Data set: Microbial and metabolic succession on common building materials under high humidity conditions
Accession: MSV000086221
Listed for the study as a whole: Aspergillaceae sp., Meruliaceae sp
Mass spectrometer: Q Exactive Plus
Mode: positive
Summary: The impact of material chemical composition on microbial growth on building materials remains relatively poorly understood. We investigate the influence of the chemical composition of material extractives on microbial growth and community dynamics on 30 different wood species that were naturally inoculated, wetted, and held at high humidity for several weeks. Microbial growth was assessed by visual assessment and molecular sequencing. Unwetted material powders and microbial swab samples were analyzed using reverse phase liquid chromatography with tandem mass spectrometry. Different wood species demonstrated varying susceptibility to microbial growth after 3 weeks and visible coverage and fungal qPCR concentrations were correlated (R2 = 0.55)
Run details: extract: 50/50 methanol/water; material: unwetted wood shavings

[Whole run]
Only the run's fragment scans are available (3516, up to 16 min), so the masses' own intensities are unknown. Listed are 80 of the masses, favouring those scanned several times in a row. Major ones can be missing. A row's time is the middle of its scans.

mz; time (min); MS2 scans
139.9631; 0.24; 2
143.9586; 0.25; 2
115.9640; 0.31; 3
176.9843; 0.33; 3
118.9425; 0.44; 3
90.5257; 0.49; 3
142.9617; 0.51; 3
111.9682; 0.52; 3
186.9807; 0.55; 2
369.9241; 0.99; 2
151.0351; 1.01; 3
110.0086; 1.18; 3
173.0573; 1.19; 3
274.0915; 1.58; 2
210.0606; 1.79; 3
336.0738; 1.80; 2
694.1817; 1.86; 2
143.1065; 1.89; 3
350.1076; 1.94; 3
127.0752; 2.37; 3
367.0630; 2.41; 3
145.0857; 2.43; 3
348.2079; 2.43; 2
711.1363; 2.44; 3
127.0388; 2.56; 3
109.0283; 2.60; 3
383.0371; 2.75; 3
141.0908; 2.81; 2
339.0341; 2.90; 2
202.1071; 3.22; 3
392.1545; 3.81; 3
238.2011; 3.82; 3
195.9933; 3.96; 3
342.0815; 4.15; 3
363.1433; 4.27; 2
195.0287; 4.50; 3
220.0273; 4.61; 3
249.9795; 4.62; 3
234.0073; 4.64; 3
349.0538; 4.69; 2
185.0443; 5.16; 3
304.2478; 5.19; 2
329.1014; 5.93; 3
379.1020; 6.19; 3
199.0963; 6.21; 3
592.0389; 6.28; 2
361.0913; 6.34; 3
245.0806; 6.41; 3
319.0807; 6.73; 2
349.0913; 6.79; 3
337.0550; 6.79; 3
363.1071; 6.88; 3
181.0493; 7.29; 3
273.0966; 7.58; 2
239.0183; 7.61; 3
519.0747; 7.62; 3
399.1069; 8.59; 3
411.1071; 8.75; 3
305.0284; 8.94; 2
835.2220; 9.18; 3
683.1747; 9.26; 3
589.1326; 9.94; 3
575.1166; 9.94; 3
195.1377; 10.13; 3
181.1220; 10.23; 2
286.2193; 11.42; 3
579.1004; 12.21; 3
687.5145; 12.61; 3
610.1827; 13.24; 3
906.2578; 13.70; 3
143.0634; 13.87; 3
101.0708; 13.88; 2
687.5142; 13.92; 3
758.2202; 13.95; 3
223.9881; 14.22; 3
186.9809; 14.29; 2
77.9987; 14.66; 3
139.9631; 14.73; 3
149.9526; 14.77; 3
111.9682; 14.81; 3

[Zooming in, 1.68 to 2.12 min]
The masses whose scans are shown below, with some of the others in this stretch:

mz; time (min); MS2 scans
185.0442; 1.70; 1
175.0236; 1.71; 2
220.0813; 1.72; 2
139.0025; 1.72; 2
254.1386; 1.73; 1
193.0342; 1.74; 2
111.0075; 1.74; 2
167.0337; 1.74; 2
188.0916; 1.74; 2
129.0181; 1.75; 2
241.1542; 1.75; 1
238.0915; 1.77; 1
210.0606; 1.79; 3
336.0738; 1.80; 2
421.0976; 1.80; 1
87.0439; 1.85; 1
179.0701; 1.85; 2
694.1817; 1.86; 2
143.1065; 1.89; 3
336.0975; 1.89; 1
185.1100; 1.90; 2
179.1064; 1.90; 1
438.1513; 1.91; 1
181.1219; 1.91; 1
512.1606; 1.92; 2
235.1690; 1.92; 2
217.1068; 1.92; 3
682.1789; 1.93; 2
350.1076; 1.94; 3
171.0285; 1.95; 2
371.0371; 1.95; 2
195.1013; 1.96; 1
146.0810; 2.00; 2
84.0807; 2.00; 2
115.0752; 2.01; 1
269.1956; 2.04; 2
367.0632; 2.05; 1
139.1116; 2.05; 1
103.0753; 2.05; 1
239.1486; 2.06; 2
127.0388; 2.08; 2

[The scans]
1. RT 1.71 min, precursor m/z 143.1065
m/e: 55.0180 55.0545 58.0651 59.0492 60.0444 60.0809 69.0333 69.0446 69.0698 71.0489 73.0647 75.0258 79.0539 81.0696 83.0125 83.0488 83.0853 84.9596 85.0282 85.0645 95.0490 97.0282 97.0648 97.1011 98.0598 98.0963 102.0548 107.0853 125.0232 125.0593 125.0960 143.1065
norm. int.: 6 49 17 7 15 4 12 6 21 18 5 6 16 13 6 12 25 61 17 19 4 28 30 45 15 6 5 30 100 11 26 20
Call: C8H15O2+; most likely C8H14O2 as [M+H]+. No structure assigned. Confidence 0.85.
Annotated peaks: m/z 143.1065 C8H15O2+ (precursor); m/z 125.0960 C8H13O+ (loss of H2O); m/z 107.0853 C8H11+ (loss of 2 H2O); m/z 97.1011 C7H13+ (loss of CH2O2); m/z 97.0648 C6H9O+ (loss of C2H6O); m/z 95.0490 C6H7O+; m/z 85.0645 C5H9O+ (loss of C3H6O); m/z 85.0282 C4H5O2+ (loss of C4H10); m/z 83.0853 C6H11+ (loss of C2H4O2); m/z 83.0488 C5H7O+ (loss of C3H8O); m/z 81.0696 C6H9+ (loss of C2H6O2); m/z 79.0539 C6H7+; m/z 73.0647 C4H9O+ (loss of C4H6O); m/z 71.0489 C4H7O+ (loss of C4H8O); m/z 69.0698 C5H9+ (loss of C3H6O2); m/z 69.0333 C4H5O+ (loss of C4H10O); m/z 59.0492 C3H7O+ (loss of C5H8O); m/z 55.0545 C4H7+ (loss of C4H8O2); m/z 55.0180 C3H3O+ (loss of C5H12O)

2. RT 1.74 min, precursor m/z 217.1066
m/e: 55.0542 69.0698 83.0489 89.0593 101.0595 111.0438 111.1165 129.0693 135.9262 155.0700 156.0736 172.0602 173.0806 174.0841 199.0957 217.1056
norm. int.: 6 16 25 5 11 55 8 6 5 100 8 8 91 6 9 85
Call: Ion formula C10H17O5+; adduct and structure open. Confidence 0.99.
Annotated peaks: m/z 217.1056 C10H17O5+ (precursor); m/z 199.0957 C10H15O4+ (loss of H2O); m/z 173.0806 C8H13O4+ (loss of C2H4O); m/z 155.0700 C8H11O3+ (loss of C2H6O2); m/z 111.1165 C8H15+; m/z 111.0438 C6H7O2+; m/z 101.0595 C5H9O2+; m/z 89.0593 C4H9O2+; m/z 83.0489 C5H7O+; m/z 69.0698 C5H9+; m/z 55.0542 C4H7+

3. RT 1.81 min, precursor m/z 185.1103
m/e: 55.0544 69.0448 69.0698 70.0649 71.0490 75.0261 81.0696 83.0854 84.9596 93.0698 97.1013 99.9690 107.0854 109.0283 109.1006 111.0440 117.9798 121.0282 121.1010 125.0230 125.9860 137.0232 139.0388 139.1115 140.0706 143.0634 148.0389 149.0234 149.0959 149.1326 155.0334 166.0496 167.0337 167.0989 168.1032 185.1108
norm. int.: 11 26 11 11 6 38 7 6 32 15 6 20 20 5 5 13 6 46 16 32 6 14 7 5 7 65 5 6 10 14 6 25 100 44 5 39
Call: Neutral losses: H2O to 167.0989, HCl to 149.1326, C3H6 to 143.0634. Low-mass fragments fit 149.1326 C11H17+, 121.1010 C9H13+, 109.1006 C8H13+, 107.0854 C8H11+, 97.1013 C7H13+, 93.0698 C7H9+, 83.0854 C6H11+, 81.0696 C6H9+, 70.0649 C4H8N+, 69.0698 C5H9+, 69.0448 C3H5N2+, 55.0544 C4H7+.

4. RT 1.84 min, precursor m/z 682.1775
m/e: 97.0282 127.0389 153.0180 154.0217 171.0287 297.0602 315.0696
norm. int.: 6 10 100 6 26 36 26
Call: Low-mass fragments fit 127.0389 C6H7O3+, 97.0282 C5H5O2+. Formula candidates: C33H32NO15+, score 0.45.

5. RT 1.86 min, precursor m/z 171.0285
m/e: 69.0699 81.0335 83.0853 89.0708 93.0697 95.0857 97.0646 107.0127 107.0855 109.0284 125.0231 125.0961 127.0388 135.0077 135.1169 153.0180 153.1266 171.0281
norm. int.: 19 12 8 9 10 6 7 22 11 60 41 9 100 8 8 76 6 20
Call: Tentatively Gallic acid, O=C(O)c1cc(O)c(O)c(O)c1 or a related isomer (C7H6O5, [M+H]+). Confidence 0.52.
Annotated peaks: m/z 171.0281 C7H7O5+ (precursor); m/z 153.0180 C7H5O4+ (loss of H2O); m/z 127.0388 C6H7O3+ (loss of CO2); m/z 125.0231 C6H5O3+ (loss of CH2O2); m/z 109.0284 C6H5O2+ (loss of CH2O3); m/z 81.0335 C5H5O+ (loss of C2H2O4)
Structure candidates for C7H6O5 [M+H]+, most likely first: Gallic acid, O=C(O)c1cc(O)c(O)c(O)c1: 0.24; 7-oxabicyclo[4.2.0]octa-1(6),2,4-triene-4,5,8,8-tetrol, Oc1ccc2c(c1O)OC2(O)O: 0.04; something else: 0.72

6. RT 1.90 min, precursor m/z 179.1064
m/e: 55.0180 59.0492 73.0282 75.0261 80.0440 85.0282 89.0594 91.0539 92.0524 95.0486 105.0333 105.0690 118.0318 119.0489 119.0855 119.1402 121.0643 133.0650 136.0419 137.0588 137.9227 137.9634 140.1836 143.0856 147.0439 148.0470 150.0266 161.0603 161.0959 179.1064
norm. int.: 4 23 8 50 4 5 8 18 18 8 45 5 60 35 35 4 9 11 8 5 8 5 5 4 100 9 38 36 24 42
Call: C11H15O2+; most likely C11H14O2 as [M+H]+. No structure assigned.

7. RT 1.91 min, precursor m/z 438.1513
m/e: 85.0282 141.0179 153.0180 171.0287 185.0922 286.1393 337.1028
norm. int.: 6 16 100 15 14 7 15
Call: Low-mass fragments fit 85.0282 C4H5O2+. Formula candidates: C20H28N3O4S2+, score 0.34; C19H24N3O9+, score 0.23.

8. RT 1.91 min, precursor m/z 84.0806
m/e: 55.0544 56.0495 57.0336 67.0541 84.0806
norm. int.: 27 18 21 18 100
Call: Ion formula C5H10N+; adduct and structure open. Confidence 1.00.
Annotated peaks: m/z 84.0806 C5H10N+ (precursor); m/z 67.0541 C5H7+ (loss of NH3); m/z 56.0495 C3H6N+ (loss of C2H4); m/z 55.0544 C4H7+ (loss of CH3N)
Structure candidates for C5H11NO [M+H-H2O]+, most likely first: Pentanamide, CCCCC(N)=O: 0.13; 5-Aminopentanal, NCCCCC=O: 0.03; something else: 0.84

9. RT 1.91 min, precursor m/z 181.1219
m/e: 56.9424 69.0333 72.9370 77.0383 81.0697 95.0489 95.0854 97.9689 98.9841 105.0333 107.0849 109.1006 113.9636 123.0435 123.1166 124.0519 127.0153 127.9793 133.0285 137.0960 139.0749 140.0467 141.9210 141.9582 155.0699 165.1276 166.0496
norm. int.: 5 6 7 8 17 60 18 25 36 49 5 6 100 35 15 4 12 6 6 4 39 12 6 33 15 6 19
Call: C11H17O2+; most likely C11H16O2 as [M+H]+. No structure assigned. Much of the strong signal is not assigned to this ion.

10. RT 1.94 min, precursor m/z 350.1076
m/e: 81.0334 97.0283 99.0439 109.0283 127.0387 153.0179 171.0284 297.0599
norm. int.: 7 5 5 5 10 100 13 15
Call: Ion formula C13H20NO10+; adduct and structure open. Confidence 0.99.
Annotated peaks: m/z 297.0599 C13H13O8+ (loss of 2 H2O + NH3); m/z 171.0284 C7H7O5+; m/z 153.0179 C7H5O4+; m/z 127.0387 C6H7O3+; m/z 109.0283 C6H5O2+; m/z 99.0439 C5H7O2+; m/z 97.0283 C5H5O2+; m/z 81.0334 C5H5O+

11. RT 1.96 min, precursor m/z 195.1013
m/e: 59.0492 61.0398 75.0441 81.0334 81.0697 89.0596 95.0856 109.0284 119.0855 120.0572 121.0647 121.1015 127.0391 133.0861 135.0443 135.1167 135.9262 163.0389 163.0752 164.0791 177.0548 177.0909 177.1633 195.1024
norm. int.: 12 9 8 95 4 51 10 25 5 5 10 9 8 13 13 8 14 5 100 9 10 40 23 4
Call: Ion formula C11H15O3+; adduct and structure open. Confidence 1.00.
Annotated peaks: m/z 195.1024 C11H15O3+ (precursor); m/z 177.0909 C11H13O2+ (loss of H2O); m/z 163.0752 C10H11O2+ (loss of CH4O); m/z 135.0443 C8H7O2+ (loss of C3H8O); m/z 127.0391 C6H7O3+ (loss of C5H8); m/z 121.1015 C9H13+ (loss of C2H2O3); m/z 121.0647 C8H9O+ (loss of C3H6O2); m/z 119.0855 C9H11+ (loss of C2H4O3); m/z 109.0284 C6H5O2+ (loss of C5H10O); m/z 95.0856 C7H11+; m/z 81.0697 C6H9+; m/z 81.0334 C5H5O+; m/z 75.0441 C3H7O2+; m/z 59.0492 C3H7O+

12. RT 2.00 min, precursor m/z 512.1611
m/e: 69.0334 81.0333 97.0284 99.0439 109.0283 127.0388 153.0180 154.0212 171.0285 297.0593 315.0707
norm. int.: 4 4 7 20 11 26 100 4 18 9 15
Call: Tentatively 6-O-Galloylsucrose, O=C(OCC1OC(OC2(CO)OC(CO)C(O)C2O)C(O)C(O)C1O)c1cc(O)c(O)c(O)c1 or a related isomer (C19H26O15, [M+NH4]+). Confidence 0.52.
Annotated peaks: m/z 315.0707 C13H15O9+; m/z 171.0285 C7H7O5+; m/z 153.0180 C7H5O4+; m/z 127.0388 C6H7O3+; m/z 109.0283 C6H5O2+; m/z 99.0439 C5H7O2+; m/z 97.0284 C5H5O2+; m/z 81.0333 C5H5O+; m/z 69.0334 C4H5O+
Structure candidates for C19H26O15 [M+NH4]+, most likely first: 6-O-Galloylsucrose, O=C(OCC1OC(OC2(CO)OC(CO)C(O)C2O)C(O)C(O)C1O)c1cc(O)c(O)c(O)c1: 0.25; 6a(2)-O-Galloylsucrose, O=C(OCC1OC(CO)(OC2OC(CO)C(O)C(O)C2O)C(O)C1O)c1cc(O)c(O)c(O)c1: 0.08; something else: 0.67

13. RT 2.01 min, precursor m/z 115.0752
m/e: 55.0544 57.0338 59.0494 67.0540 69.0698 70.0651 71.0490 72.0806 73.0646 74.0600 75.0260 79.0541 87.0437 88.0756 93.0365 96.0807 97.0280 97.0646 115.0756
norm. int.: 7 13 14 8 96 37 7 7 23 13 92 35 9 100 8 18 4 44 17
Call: Neutral losses: H2O to 97.0646, 2 H2O to 79.0541, C2H2O to 73.0646, CH2O2 to 69.0698. Low-mass fragments fit 97.0646 C6H9O+, 87.0437 C4H7O2+, 74.0600 C3H8NO+, 73.0646 C4H9O+, 71.0490 C4H7O+, 70.0651 C4H8N+, 69.0698 C5H9+, 67.0540 C5H7+, 59.0494 C3H7O+, 57.0338 C3H5O+, 55.0544 C4H7+.

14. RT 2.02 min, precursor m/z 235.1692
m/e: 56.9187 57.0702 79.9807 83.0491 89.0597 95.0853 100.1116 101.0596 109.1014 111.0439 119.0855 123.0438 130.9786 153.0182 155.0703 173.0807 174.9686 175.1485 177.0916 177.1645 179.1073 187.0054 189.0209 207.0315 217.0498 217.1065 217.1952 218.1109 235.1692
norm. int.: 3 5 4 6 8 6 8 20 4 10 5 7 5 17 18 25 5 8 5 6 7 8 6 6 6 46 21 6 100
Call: Best ion formula, uncertain: C15H23O2+. The call may need more than this one scan.

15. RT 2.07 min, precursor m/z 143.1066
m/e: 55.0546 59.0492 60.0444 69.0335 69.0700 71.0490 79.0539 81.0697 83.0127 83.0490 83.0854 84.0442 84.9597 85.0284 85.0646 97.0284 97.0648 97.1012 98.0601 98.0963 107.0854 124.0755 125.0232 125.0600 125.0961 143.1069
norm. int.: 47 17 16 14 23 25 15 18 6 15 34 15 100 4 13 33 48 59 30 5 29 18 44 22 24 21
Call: C8H15O2+; most likely C8H14O2 as [M+H]+. No structure assigned. Confidence 0.87.
Annotated peaks: m/z 143.1069 C8H15O2+ (precursor); m/z 125.0961 C8H13O+ (loss of H2O); m/z 107.0854 C8H11+ (loss of 2 H2O); m/z 97.1012 C7H13+ (loss of CH2O2); m/z 97.0648 C6H9O+ (loss of C2H6O); m/z 85.0646 C5H9O+ (loss of C3H6O); m/z 85.0284 C4H5O2+ (loss of C4H10); m/z 83.0854 C6H11+ (loss of C2H4O2); m/z 83.0490 C5H7O+ (loss of C3H8O); m/z 81.0697 C6H9+ (loss of C2H6O2); m/z 79.0539 C6H7+; m/z 71.0490 C4H7O+ (loss of C4H8O); m/z 69.0700 C5H9+ (loss of C3H6O2); m/z 69.0335 C4H5O+ (loss of C4H10O); m/z 59.0492 C3H7O+ (loss of C5H8O); m/z 55.0546 C4H7+ (loss of C4H8O2)

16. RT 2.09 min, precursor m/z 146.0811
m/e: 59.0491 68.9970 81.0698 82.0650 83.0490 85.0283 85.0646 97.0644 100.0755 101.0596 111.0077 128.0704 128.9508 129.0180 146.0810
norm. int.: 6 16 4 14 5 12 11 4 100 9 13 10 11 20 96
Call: C6H12NO3+; most likely C6H11NO3 as [M+H]+. No structure assigned. Confidence 0.94.
Annotated peaks: m/z 146.0810 C6H12NO3+ (precursor); m/z 128.0704 C6H10NO2+ (loss of H2O); m/z 101.0596 C5H9O2+ (loss of CH3NO); m/z 100.0755 C5H10NO+ (loss of CH2O2); m/z 85.0646 C5H9O+ (loss of CH3NO2); m/z 85.0283 C4H5O2+ (loss of C2H7NO); m/z 83.0490 C5H7O+ (loss of CH5NO2); m/z 82.0650 C5H8N+ (loss of CH2O2 + H2O); m/z 68.9970 C3HO2+; m/z 59.0491 C3H7O+ (loss of C3H5NO2)

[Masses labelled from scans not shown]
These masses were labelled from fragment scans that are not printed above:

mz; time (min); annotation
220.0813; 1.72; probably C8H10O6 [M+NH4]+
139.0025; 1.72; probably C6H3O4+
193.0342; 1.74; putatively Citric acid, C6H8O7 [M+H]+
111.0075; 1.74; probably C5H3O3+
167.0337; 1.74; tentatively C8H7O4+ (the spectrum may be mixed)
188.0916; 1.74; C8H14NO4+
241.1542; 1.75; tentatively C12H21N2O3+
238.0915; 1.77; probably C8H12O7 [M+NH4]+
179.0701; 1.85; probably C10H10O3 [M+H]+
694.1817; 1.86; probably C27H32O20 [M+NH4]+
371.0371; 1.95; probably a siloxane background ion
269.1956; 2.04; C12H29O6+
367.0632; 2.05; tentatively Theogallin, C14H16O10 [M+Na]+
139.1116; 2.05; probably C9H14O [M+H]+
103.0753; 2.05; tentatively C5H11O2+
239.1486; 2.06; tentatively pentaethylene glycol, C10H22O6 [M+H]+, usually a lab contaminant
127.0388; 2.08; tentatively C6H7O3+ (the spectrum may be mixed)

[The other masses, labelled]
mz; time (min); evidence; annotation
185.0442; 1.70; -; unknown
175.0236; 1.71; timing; probably [M+H-H2O]+ of the molecule that gives 193.0342 (putatively Citric acid)
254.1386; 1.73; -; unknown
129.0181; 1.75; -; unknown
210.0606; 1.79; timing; probably [M+NH4]+ of the molecule that gives 193.0342 (putatively Citric acid)
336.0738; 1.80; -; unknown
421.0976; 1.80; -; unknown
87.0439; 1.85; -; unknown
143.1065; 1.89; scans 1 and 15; probably C8H14O2 [M+H]+
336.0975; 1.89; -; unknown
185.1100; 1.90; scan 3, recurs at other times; unknown (perhaps background, or a peak's tail)
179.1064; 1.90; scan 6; probably C11H14O2 [M+H]+
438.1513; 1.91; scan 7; unknown
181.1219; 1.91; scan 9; probably C11H16O2 [M+H]+ (the spectrum may be mixed)
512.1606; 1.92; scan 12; tentatively 6-O-Galloylsucrose or an isomer, C19H26O15 [M+NH4]+
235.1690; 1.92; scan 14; tentatively C15H23O2+
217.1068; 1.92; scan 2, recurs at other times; C10H17O5+ (perhaps background, or a peak's tail)
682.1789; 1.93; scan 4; unknown
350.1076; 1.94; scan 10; C13H20NO10+
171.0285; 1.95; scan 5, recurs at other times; tentatively Gallic acid or an isomer, C7H6O5 [M+H]+ (perhaps background, or a peak's tail)
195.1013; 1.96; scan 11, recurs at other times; C11H15O3+ (perhaps background, or a peak's tail)
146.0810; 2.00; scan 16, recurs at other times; probably C6H11NO3 [M+H]+ (perhaps background, or a peak's tail)
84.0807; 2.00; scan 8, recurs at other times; C5H10N+ (perhaps background, or a peak's tail)
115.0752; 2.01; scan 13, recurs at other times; unknown (perhaps background, or a peak's tail)

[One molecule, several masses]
- At 1.74 min, 3 masses probably come from one molecule, putatively Citric acid (C6H8O7): 193.0342 [M+H]+, 210.0606 [M+NH4]+ and 175.0236 [M+H-H2O]+.